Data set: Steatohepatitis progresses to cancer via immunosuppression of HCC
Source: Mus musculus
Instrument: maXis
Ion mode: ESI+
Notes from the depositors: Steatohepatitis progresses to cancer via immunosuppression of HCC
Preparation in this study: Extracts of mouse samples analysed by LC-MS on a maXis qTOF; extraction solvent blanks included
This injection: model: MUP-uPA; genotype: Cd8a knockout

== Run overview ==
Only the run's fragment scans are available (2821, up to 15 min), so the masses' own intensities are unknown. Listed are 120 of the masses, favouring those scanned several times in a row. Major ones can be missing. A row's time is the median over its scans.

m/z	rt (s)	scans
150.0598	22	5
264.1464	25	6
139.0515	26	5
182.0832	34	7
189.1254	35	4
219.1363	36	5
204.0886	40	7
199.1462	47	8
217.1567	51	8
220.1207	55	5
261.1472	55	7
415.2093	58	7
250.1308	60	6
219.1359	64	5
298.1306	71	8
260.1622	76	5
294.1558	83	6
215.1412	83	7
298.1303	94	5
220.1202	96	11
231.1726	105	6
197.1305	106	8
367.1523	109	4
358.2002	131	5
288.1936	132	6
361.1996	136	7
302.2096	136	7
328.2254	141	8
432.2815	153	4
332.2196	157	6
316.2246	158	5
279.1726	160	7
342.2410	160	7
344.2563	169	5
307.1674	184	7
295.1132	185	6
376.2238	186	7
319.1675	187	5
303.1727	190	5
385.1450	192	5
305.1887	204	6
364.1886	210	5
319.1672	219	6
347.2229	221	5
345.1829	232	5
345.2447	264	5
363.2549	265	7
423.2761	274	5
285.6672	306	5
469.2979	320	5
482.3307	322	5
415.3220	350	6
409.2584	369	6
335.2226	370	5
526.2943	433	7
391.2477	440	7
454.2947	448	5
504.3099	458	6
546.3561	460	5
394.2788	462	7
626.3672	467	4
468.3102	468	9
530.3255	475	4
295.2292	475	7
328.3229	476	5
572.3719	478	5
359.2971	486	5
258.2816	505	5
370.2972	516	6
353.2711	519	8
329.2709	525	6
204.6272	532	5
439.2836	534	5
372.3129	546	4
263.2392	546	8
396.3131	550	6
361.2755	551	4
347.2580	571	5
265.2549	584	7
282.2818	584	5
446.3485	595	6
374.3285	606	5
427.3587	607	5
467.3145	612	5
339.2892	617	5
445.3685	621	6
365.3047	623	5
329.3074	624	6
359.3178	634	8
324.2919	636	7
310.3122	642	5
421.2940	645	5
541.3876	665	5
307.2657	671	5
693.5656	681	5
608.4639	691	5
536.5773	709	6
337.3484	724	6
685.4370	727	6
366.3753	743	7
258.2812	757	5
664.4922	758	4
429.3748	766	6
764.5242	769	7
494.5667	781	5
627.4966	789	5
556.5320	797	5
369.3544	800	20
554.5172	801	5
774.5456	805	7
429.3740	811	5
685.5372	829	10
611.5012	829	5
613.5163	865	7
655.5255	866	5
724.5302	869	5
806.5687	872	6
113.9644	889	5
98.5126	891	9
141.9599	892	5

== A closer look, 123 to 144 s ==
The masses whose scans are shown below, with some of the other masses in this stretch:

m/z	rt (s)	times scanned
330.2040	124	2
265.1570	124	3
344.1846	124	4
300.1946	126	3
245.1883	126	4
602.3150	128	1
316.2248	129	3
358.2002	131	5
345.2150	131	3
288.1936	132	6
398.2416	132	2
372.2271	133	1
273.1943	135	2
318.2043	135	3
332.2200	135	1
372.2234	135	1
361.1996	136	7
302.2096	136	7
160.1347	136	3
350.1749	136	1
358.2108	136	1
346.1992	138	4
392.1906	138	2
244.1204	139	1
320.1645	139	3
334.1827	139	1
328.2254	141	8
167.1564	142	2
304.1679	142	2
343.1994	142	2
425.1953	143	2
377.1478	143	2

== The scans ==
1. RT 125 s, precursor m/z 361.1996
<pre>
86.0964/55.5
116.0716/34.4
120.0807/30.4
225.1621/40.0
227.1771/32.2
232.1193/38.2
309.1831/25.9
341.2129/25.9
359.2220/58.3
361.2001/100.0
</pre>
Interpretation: Best ion formula, uncertain: C16H29N2O7+. A better scan would help confirm this.
Peak assignments: 361.2001 C16H29N2O7+ (precursor); 232.1193 C10H18NO5+ (C6H11NO2 lost); 227.1771 C12H23N2O2+ (C4H6O5 lost); 225.1621 C12H21N2O2+ (C4H8O5 lost); 120.0807 C8H10N+; 116.0716 C5H10NO2+; 86.0964 C5H12N+

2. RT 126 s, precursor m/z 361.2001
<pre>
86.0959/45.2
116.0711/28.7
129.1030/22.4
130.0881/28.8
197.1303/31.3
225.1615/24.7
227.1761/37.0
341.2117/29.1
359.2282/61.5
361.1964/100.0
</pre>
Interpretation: Best ion formula, uncertain: C16H29N2O7+. A better scan would help confirm this.
Peak assignments: 361.1964 C16H29N2O7+ (precursor); 227.1761 C12H23N2O2+ (C4H6O5 lost); 225.1615 C12H21N2O2+ (C4H8O5 lost); 197.1303 C10H17N2O2+ (C6H12O5 lost); 130.0881 C6H12NO2+; 129.1030 C6H13N2O+; 116.0711 C5H10NO2+; 86.0959 C5H12N+

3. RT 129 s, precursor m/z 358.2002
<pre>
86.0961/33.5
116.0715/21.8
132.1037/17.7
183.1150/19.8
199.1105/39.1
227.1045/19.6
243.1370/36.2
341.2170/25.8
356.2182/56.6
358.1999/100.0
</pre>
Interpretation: Ion C16H28N3O6+, likely [M+H]+ of C16H27N3O6; structure open. A better scan would help confirm this.
Peak assignments: 358.1999 C16H28N3O6+ (precursor); 243.1370 C11H19N2O4+ (C5H9NO2 lost); 227.1045 C10H15N2O4+ (C6H13NO2 lost); 199.1105 C9H15N2O3+ (C7H13NO3 lost); 183.1150 C9H15N2O2+ (C7H13NO4 lost); 132.1037 C6H14NO2+; 116.0715 C5H10NO2+; 86.0961 C5H12N+

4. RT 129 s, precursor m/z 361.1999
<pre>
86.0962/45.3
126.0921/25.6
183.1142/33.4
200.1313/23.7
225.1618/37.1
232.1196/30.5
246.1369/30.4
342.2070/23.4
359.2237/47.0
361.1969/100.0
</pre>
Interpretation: Best ion formula, uncertain: C16H29N2O7+. A better scan would help confirm this.
Peak assignments: 361.1969 C16H29N2O7+ (precursor); 246.1369 C11H20NO5+ (C5H9NO2 lost); 232.1196 C10H18NO5+ (C6H11NO2 lost); 225.1618 C12H21N2O2+ (C4H8O5 lost); 200.1313 C10H18NO3+ (C6H11NO4 lost); 183.1142 C9H15N2O2+ (C7H14O5 lost); 126.0921 C7H12NO+; 86.0962 C5H12N+

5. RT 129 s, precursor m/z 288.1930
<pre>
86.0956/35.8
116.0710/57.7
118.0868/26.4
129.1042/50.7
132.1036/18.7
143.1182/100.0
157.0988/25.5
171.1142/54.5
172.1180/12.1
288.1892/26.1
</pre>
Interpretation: Ion C13H26N3O4+, likely [M+H]+ of C13H25N3O4; structure open.
Structure candidates for C13H25N3O4 [M+H]+, most likely first: Gly-Ile-Val, CCC(C)C(NC(=O)CN)C(=O)NC(C(=O)O)C(C)C: 17%; Gly-Leu-Val, CC(C)CC(NC(=O)CN)C(=O)NC(C(=O)O)C(C)C: 9%; Gly-Val-Ile, CCC(C)C(NC(=O)C(NC(=O)CN)C(C)C)C(=O)O: 3%; other: 71%
Peak assignments: 171.1142 C8H15N2O2+ (C5H11NO2 lost); 157.0988 C7H13N2O2+ (C6H13NO2 lost); 143.1182 C7H15N2O+ (C6H11NO3 lost); 132.1036 C6H14NO2+ (C7H12N2O2 lost); 129.1042 C6H13N2O+ (C7H13NO3 lost); 118.0868 C5H12NO2+ (C8H14N2O2 lost); 116.0710 C5H10NO2+ (C8H16N2O2 lost); 86.0956 C5H12N+

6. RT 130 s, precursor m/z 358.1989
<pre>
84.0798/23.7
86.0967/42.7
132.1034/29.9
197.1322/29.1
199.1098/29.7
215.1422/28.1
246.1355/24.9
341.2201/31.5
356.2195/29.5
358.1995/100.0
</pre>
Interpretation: Ion C16H28N3O6+, likely [M+H]+ of C16H27N3O6; structure open. A better scan would help confirm this.
Peak assignments: 358.1995 C16H28N3O6+ (precursor); 246.1355 C11H20NO5+ (C5H8N2O lost); 199.1098 C9H15N2O3+ (C7H13NO3 lost); 132.1034 C6H14NO2+; 86.0967 C5H12N+; 84.0798 C5H10N+

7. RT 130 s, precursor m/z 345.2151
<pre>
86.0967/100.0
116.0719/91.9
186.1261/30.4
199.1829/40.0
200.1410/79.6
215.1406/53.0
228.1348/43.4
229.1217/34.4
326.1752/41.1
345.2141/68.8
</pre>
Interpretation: Ion C15H29N4O5+, likely [M+H]+ of C15H28N4O5; structure open. A better scan would help confirm this.
Peak assignments: 345.2141 C15H29N4O5+ (precursor); 229.1217 C10H17N2O4+ (C5H12N2O lost); 228.1348 C10H18N3O3+ (C5H11NO2 lost); 215.1406 C10H19N2O3+ (C5H10N2O2 lost); 200.1410 C9H18N3O2+ (C6H11NO3 lost); 199.1829 C11H23N2O+ (C4H6N2O4 lost); 186.1261 C8H16N3O2+ (C7H13NO3 lost); 116.0719 C5H10NO2+; 86.0967 C5H12N+

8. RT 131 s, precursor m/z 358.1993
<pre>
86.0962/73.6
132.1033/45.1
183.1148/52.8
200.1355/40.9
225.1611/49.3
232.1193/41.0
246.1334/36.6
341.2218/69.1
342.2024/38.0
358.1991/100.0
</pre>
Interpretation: Ion C16H28N3O6+, likely [M+H]+ of C16H27N3O6; structure open. A better scan would help confirm this.
Peak assignments: 358.1991 C16H28N3O6+ (precursor); 246.1334 C11H20NO5+ (C5H8N2O lost); 232.1193 C10H18NO5+ (C6H10N2O lost); 225.1611 C12H21N2O2+ (C4H7NO4 lost); 183.1148 C9H15N2O2+ (C7H13NO4 lost); 132.1033 C6H14NO2+; 86.0962 C5H12N+

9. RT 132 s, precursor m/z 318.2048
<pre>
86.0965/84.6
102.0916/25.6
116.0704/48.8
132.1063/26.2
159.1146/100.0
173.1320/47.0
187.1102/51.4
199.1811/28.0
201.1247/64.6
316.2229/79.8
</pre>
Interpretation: Ion C14H28N3O5+, likely [M+H]+ of C14H27N3O5; structure open. A better scan would help confirm this.
Peak assignments: 201.1247 C9H17N2O3+ (C5H11NO2 lost); 199.1811 C11H23N2O+ (C3H5NO4 lost); 187.1102 C8H15N2O3+ (C6H13NO2 lost); 173.1320 C13H17+; 159.1146 C7H15N2O2+ (C7H13NO3 lost); 116.0704 C5H10NO2+; 102.0916 C5H12NO+; 86.0965 C5H12N+

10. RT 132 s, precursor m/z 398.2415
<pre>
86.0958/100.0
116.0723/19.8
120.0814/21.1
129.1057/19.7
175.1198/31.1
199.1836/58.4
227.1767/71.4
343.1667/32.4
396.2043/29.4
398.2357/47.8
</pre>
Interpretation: Small ions: 116.0723 C5H10NO2+, 86.0958 C5H12N+. No confident formula. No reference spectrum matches.

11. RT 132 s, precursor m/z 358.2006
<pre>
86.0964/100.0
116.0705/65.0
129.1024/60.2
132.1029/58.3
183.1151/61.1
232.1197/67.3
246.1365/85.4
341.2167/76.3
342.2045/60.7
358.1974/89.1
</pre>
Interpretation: Ion C16H28N3O6+, likely [M+H]+ of C16H27N3O6; structure open. A better scan would help confirm this.
Peak assignments: 358.1974 C16H28N3O6+ (precursor); 246.1365 C11H20NO5+ (C5H8N2O lost); 232.1197 C10H18NO5+ (C6H10N2O lost); 183.1151 C9H15N2O2+ (C7H13NO4 lost); 132.1029 C6H14NO2+; 129.1024 C6H13N2O+; 116.0705 C5H10NO2+; 86.0964 C5H12N+

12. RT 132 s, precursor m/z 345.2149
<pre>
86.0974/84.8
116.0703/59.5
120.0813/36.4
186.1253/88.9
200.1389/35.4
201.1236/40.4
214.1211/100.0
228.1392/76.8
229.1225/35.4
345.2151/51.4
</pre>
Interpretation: Ion C15H29N4O5+, likely [M+H]+ of C15H28N4O5; structure open.
Peak assignments: 345.2151 C15H29N4O5+ (precursor); 214.1211 C9H16N3O3+ (C6H13NO2 lost); 201.1236 C9H17N2O3+ (C6H12N2O2 lost); 200.1389 C9H18N3O2+ (C6H11NO3 lost); 186.1253 C8H16N3O2+ (C7H13NO3 lost); 120.0813 C8H10N+; 116.0703 C5H10NO2+; 86.0974 C5H12N+

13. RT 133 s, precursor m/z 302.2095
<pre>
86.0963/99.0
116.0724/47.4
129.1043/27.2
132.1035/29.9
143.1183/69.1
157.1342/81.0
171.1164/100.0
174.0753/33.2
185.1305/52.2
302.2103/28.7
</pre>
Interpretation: Ion C14H28N3O4+, likely [M+H]+ of C14H27N3O4; structure open.
Structure candidates for C14H27N3O4 [M+H]+, most likely first: Gly-Leu-Leu, CC(C)CC(NC(=O)C(CC(C)C)NC(=O)CN)C(=O)O: 14%; Gly-Leu-Ile, CCC(C)C(NC(=O)C(CC(C)C)NC(=O)CN)C(=O)O: 14%; Gly-Ile-Leu, CCC(C)C(NC(=O)CN)C(=O)NC(CC(C)C)C(=O)O: 10%; Gly-Ile-Ile, CCC(C)C(NC(=O)C(NC(=O)CN)C(C)CC)C(=O)O: 10%; Ala-Val-Ile, CCC(C)C(NC(=O)C(NC(=O)C(C)N)C(C)C)C(=O)O: 5%; other: 47%
Peak assignments: 302.2103 C14H28N3O4+ (precursor); 185.1305 C9H17N2O2+ (C5H11NO2 lost); 174.0753 C7H12NO4+ (C7H16N2 lost); 171.1164 C13H15+; 157.1342 C8H17N2O+ (C6H11NO3 lost); 143.1183 C7H15N2O+ (C7H13NO3 lost); 132.1035 C6H14NO2+ (C8H14N2O2 lost); 129.1043 C6H13N2O+ (C8H15NO3 lost); 116.0724 C5H10NO2+ (C9H18N2O2 lost); 86.0963 C5H12N+

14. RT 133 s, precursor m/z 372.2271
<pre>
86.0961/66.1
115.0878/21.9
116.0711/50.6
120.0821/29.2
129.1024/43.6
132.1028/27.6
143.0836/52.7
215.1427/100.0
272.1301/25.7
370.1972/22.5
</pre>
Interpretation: Small ions: 116.0711 C5H10NO2+, 115.0878 C5H11N2O+, 86.0961 C5H12N+. No confident formula. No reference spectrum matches.

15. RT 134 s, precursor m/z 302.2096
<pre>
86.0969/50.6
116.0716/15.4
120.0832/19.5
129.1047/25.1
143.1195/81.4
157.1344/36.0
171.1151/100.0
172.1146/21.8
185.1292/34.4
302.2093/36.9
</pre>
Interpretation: Ion C14H28N3O4+, likely [M+H]+ of C14H27N3O4; structure open. A better scan would help confirm this.
Structure candidates for C14H27N3O4 [M+H]+, most likely first: Ala-Leu-Val, CC(C)CC(NC(=O)C(C)N)C(=O)NC(C(=O)O)C(C)C: 16%; Ala-Ile-Val, CCC(C)C(NC(=O)C(C)N)C(=O)NC(C(=O)O)C(C)C: 8%; Ala-Val-Leu, CC(C)CC(NC(=O)C(NC(=O)C(C)N)C(C)C)C(=O)O: 3%; other: 73%
Peak assignments: 302.2093 C14H28N3O4+ (precursor); 185.1292 C9H17N2O2+ (C5H11NO2 lost); 172.1146 C12H14N+; 171.1151 C8H15N2O2+ (C6H13NO2 lost); 157.1344 C8H17N2O+ (C6H11NO3 lost); 143.1195 C7H15N2O+ (C7H13NO3 lost); 129.1047 C6H13N2O+ (C8H15NO3 lost); 120.0832 C8H10N+; 116.0716 C5H10NO2+ (C9H18N2O2 lost); 86.0969 C5H12N+

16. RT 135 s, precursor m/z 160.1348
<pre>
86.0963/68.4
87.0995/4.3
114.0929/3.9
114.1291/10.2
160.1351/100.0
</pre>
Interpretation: Ion formula C8H18NO2+; adduct and structure open.
Peak assignments: 160.1351 C8H18NO2+ (precursor); 114.1291 C7H16N+ (CH2O2 lost); 114.0929 C6H12NO+ (C2H6O lost); 86.0963 C5H12N+ (C3H6O2 lost)

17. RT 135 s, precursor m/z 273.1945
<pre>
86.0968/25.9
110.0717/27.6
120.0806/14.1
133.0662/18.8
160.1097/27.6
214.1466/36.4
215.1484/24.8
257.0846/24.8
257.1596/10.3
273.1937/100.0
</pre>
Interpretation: Ion C12H25N4O3+, likely [M+H]+ of C12H24N4O3; structure open. A better scan would help confirm this.
Structure candidates for C12H24N4O3 [M+H]+, most likely first: CCC(C)C(NC(=O)CCCCNC(=N)N)C(=O)O (in silico): 10%; CC(C)CC(NC(=O)CCCCNC(=N)N)C(=O)O (in silico): 6%; other: 84%
Peak assignments: 273.1937 C12H25N4O3+ (precursor); 257.1596 C11H21N4O3+ (CH4 lost); 214.1466 C11H20NO3+ (CH5N3 lost); 160.1097 C6H14N3O2+ (C6H11NO lost); 133.0662 C9H9O+; 120.0806 C8H10N+; 110.0717 C5H8N3+ (C7H17NO3 lost); 86.0968 C5H12N+ (C7H13N3O3 lost)

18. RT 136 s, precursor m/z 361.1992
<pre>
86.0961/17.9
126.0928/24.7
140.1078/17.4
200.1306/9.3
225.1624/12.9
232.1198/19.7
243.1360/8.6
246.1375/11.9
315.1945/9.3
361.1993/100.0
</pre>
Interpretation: Best ion formula, uncertain: C16H29N2O7+. A better scan would help confirm this.
Peak assignments: 361.1993 C16H29N2O7+ (precursor); 315.1945 C15H27N2O5+ (CH2O2 lost); 243.1360 C11H19N2O4+ (C5H10O3 lost); 232.1198 C10H18NO5+ (C6H11NO2 lost); 225.1624 C12H21N2O2+ (C4H8O5 lost); 200.1306 C10H18NO3+ (C6H11NO4 lost); 140.1078 C8H14NO+; 126.0928 C7H12NO+; 86.0961 C5H12N+

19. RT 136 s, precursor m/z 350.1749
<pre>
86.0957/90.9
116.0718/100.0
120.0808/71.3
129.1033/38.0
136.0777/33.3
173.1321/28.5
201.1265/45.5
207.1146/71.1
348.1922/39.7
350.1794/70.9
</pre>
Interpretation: Ion C14H28N3O5S+, likely [M+H]+ of C14H27N3O5S; structure open. A better scan would help confirm this.
Peak assignments: 350.1794 C14H28N3O5S+ (precursor); 207.1146 C11H15N2O2+; 201.1265 C9H17N2O3+ (C5H11NO2S lost); 173.1321 C13H17+; 136.0777 C8H10NO+; 129.1033 C6H13N2O+; 120.0808 C8H10N+; 116.0718 C5H10NO2+; 86.0957 C5H12N+

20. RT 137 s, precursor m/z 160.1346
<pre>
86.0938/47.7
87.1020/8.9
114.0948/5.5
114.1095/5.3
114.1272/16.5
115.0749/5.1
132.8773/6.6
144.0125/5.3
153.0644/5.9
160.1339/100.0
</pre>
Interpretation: Ion formula C8H18NO2+; adduct and structure open. A better scan would help confirm this.

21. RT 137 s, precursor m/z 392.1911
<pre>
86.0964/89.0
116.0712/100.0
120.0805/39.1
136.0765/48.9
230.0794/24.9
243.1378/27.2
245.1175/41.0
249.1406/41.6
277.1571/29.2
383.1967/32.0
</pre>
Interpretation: Formula candidates: C17H30NO9+ 0.65. Under C17H30NO9+: fragment formulas: 245.1175 C15H17O3+, 243.1378 C16H19O2+, 136.0765 C8H10NO+, 120.0805 C8H10N+, 116.0712 C5H10NO2+, 86.0964 C5H12N+. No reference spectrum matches.

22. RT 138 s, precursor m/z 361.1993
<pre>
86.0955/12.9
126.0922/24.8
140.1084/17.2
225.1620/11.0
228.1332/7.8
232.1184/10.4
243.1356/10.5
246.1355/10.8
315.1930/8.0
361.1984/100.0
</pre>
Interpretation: Best ion formula, uncertain: C16H29N2O7+. A better scan would help confirm this.
Peak assignments: 361.1984 C16H29N2O7+ (precursor); 315.1930 C15H27N2O5+ (CH2O2 lost); 246.1355 C11H20NO5+ (C5H9NO2 lost); 243.1356 C11H19N2O4+ (C5H10O3 lost); 232.1184 C10H18NO5+ (C6H11NO2 lost); 225.1620 C12H21N2O2+ (C4H8O5 lost); 140.1084 C8H14NO+; 126.0922 C7H12NO+; 86.0955 C5H12N+

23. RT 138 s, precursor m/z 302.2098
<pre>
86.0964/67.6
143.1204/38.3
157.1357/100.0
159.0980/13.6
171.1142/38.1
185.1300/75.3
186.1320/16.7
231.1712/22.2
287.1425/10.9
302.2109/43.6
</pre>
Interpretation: Ion C14H28N3O4+, likely [M+H]+ of C14H27N3O4; structure open.
Structure candidates for C14H27N3O4 [M+H]+, most likely first: Ala-Ile-Val, CCC(C)C(NC(=O)C(C)N)C(=O)NC(C(=O)O)C(C)C: 6%; Ala-Leu-Val, CC(C)CC(NC(=O)C(C)N)C(=O)NC(C(=O)O)C(C)C: 4%; other: 90%
Peak assignments: 302.2109 C14H28N3O4+ (precursor); 231.1712 C11H23N2O3+ (C3H5NO lost); 185.1300 C9H17N2O2+ (C5H11NO2 lost); 171.1142 C8H15N2O2+ (C6H13NO2 lost); 157.1357 C8H17N2O+ (C6H11NO3 lost); 143.1204 C7H15N2O+ (C7H13NO3 lost); 86.0964 C5H12N+

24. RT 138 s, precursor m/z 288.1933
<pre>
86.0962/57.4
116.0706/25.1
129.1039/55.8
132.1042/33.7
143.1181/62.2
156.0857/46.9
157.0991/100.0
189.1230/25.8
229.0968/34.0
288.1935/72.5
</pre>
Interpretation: Ion C13H26N3O4+, likely [M+H]+ of C13H25N3O4; structure open. A better scan would help confirm this.
Peak assignments: 288.1935 C13H26N3O4+ (precursor); 189.1230 C8H17N2O3+ (C5H9NO lost); 157.0991 C7H13N2O2+ (C6H13NO2 lost); 143.1181 C7H15N2O+ (C6H11NO3 lost); 132.1042 C6H14NO2+ (C7H12N2O2 lost); 129.1039 C6H13N2O+ (C7H13NO3 lost); 116.0706 C5H10NO2+ (C8H16N2O2 lost); 86.0962 C5H12N+

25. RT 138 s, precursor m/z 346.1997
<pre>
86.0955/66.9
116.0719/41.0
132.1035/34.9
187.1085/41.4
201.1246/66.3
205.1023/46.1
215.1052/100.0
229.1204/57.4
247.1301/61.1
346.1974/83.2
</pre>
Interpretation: Best ion formula, uncertain: C15H28N3O6+.
Structure candidates for C15H27N3O6 [M+H]+, most likely first: Val-Asp-Ile, CCC(C)C(NC(=O)C(CC(=O)O)NC(=O)C(N)C(C)C)C(=O)O: 10%; Val-Asp-Leu, CC(C)CC(NC(=O)C(CC(=O)O)NC(=O)C(N)C(C)C)C(=O)O: 9%; Leu-Asp-Val, CC(C)CC(N)C(=O)NC(CC(=O)O)C(=O)NC(C(=O)O)C(C)C: 8%; other: 73%
Peak assignments: 346.1974 C15H28N3O6+ (precursor); 247.1301 C10H19N2O5+ (C5H9NO lost); 229.1204 C10H17N2O4+ (C5H11NO2 lost); 215.1052 C9H15N2O4+ (C6H13NO2 lost); 201.1246 C9H17N2O3+ (C6H11NO3 lost); 187.1085 C8H15N2O3+ (C7H13NO3 lost); 132.1035 C6H14NO2+; 116.0719 C5H10NO2+; 86.0955 C5H12N+

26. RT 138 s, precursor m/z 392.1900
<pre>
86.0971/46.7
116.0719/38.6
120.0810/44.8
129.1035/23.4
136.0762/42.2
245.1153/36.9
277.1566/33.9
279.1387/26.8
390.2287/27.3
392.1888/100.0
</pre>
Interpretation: Small ions: 116.0719 C5H10NO2+, 86.0971 C5H12N+. No confident formula. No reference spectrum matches.

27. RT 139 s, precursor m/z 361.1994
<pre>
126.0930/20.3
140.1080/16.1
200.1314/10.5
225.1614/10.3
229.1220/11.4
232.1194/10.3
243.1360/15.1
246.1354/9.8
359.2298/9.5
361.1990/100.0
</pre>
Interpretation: Best ion formula, uncertain: C16H29N2O7+. A better scan would help confirm this.
Peak assignments: 361.1990 C16H29N2O7+ (precursor); 246.1354 C11H20NO5+ (C5H9NO2 lost); 243.1360 C11H19N2O4+ (C5H10O3 lost); 232.1194 C10H18NO5+ (C6H11NO2 lost); 225.1614 C12H21N2O2+ (C4H8O5 lost); 140.1080 C8H14NO+; 126.0930 C7H12NO+

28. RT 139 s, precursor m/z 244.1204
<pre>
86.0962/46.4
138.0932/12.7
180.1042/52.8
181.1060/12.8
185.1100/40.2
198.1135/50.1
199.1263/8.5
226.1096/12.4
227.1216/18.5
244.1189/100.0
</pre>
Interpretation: Best ion formula, uncertain: C11H18NO5+.
Peak assignments: 244.1189 C11H18NO5+ (precursor); 226.1096 C11H16NO4+ (H2O lost); 198.1135 C10H16NO3+ (CH2O2 lost); 180.1042 C10H14NO2+ (CH2O2 + H2O lost); 138.0932 C8H12NO+ (C3H6O4 lost); 86.0962 C5H12N+ (C6H6O5 lost)

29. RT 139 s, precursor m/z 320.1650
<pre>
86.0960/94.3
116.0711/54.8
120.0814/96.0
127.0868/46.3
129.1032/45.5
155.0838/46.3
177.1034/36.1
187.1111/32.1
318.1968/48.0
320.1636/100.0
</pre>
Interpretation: Best ion formula, uncertain: C16H22N3O4+. A better scan would help confirm this.
Structure candidates for C16H21N3O4 [M+H]+, most likely first: Gly-Phe-Pro, NCC(=O)NC(Cc1ccccc1)C(=O)N1CCCC1C(=O)O: 5%; Gly-Pro-Phe, NCC(=O)N1CCCC1C(=O)NC(Cc1ccccc1)C(=O)O: 5%; other: 90%
Peak assignments: 320.1636 C16H22N3O4+ (precursor); 177.1034 C10H13N2O+ (C6H9NO3 lost); 155.0838 C7H11N2O2+ (C9H11NO2 lost); 129.1032 C6H13N2O+ (C10H9NO3 lost); 127.0868 C6H11N2O+ (C10H11NO3 lost); 120.0814 C8H10N+; 116.0711 C5H10NO2+; 86.0960 C5H12N+

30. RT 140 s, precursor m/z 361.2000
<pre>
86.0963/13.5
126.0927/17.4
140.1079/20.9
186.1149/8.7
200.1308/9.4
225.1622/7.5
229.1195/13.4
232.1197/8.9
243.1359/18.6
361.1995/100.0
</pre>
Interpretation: Best ion formula, uncertain: C16H29N2O7+. A better scan would help confirm this.
Peak assignments: 361.1995 C16H29N2O7+ (precursor); 243.1359 C11H19N2O4+ (C5H10O3 lost); 232.1197 C10H18NO5+ (C6H11NO2 lost); 229.1195 C10H17N2O4+ (C6H12O3 lost); 225.1622 C12H21N2O2+ (C4H8O5 lost); 200.1308 C10H18NO3+ (C6H11NO4 lost); 186.1149 C9H16NO3+ (C7H13NO4 lost); 140.1079 C8H14NO+; 126.0927 C7H12NO+; 86.0963 C5H12N+

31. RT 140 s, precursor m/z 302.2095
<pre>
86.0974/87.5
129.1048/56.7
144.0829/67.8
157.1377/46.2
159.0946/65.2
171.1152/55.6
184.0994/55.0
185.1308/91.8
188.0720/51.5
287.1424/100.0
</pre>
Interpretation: Ion C14H28N3O4+, likely [M+H]+ of C14H27N3O4; structure open.
Peak assignments: 185.1308 C9H17N2O2+ (C5H11NO2 lost); 184.0994 C9H14NO3+ (C5H14N2O lost); 171.1152 C8H15N2O2+ (C6H13NO2 lost); 159.0946 C10H11N2+; 144.0829 C10H10N+; 129.1048 C6H13N2O+ (C8H15NO3 lost); 86.0974 C5H12N+

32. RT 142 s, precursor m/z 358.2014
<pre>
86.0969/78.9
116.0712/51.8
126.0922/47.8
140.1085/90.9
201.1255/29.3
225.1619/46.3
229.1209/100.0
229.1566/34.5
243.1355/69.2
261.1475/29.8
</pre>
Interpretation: Ion C16H28N3O6+, likely [M+H]+ of C16H27N3O6; structure open. A better scan would help confirm this.
Peak assignments: 261.1475 C11H21N2O5+ (C5H7NO lost); 243.1355 C11H19N2O4+ (C5H9NO2 lost); 229.1566 C11H21N2O3+ (C5H7NO3 lost); 229.1209 C10H17N2O4+ (C6H11NO2 lost); 225.1619 C12H21N2O2+ (C4H7NO4 lost); 201.1255 C9H17N2O3+ (C7H11NO3 lost); 140.1085 C8H14NO+; 126.0922 C7H12NO+; 116.0712 C5H10NO2+; 86.0969 C5H12N+

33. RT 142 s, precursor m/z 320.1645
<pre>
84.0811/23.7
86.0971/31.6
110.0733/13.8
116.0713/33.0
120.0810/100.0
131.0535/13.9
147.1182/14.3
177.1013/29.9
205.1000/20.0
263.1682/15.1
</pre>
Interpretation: Ion C16H22N3O4+, likely [M+H]+ of C16H21N3O4; structure open. A better scan would help confirm this.
Structure candidates for C16H21N3O4 [M+H]+, most likely first: Gly-Phe-Pro, NCC(=O)NC(Cc1ccccc1)C(=O)N1CCCC1C(=O)O: 7%; Gly-Pro-Phe, NCC(=O)N1CCCC1C(=O)NC(Cc1ccccc1)C(=O)O: 7%; other: 86%
Peak assignments: 205.1000 C11H13N2O2+ (C5H9NO2 lost); 147.1182 C11H15+ (C5H7N3O4 lost); 120.0810 C8H10N+; 116.0713 C5H10NO2+; 86.0971 C5H12N+; 84.0811 C5H10N+

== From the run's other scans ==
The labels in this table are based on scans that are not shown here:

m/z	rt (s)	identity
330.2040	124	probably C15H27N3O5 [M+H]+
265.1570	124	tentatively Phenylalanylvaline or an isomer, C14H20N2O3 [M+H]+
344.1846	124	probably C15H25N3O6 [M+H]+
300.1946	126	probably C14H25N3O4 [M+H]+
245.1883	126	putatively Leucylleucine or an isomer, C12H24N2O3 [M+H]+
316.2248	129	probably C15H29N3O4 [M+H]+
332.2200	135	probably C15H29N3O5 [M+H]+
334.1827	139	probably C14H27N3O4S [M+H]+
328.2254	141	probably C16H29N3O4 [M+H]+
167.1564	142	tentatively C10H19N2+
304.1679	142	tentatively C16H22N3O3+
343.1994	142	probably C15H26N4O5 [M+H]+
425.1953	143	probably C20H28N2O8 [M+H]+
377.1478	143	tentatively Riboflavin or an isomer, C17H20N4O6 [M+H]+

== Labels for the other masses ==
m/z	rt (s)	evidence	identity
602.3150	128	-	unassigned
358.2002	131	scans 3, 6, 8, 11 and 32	probably C16H27N3O6 [M+H]+
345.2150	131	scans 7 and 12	probably C15H28N4O5 [M+H]+
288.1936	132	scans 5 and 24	probably C13H25N3O4 [M+H]+
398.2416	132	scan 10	unassigned
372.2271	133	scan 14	unassigned
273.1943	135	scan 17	probably C12H24N4O3 [M+H]+
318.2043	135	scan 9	probably C14H27N3O5 [M+H]+
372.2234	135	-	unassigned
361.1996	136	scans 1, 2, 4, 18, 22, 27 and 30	tentatively C16H29N2O7+
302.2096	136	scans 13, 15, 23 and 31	probably C14H27N3O4 [M+H]+
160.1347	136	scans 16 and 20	C8H18NO2+
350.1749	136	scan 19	probably C14H27N3O5S [M+H]+
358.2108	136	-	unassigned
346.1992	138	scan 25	tentatively C15H28N3O6+
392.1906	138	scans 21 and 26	unassigned
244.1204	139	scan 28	tentatively C11H18NO5+
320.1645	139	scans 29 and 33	probably C16H21N3O4 [M+H]+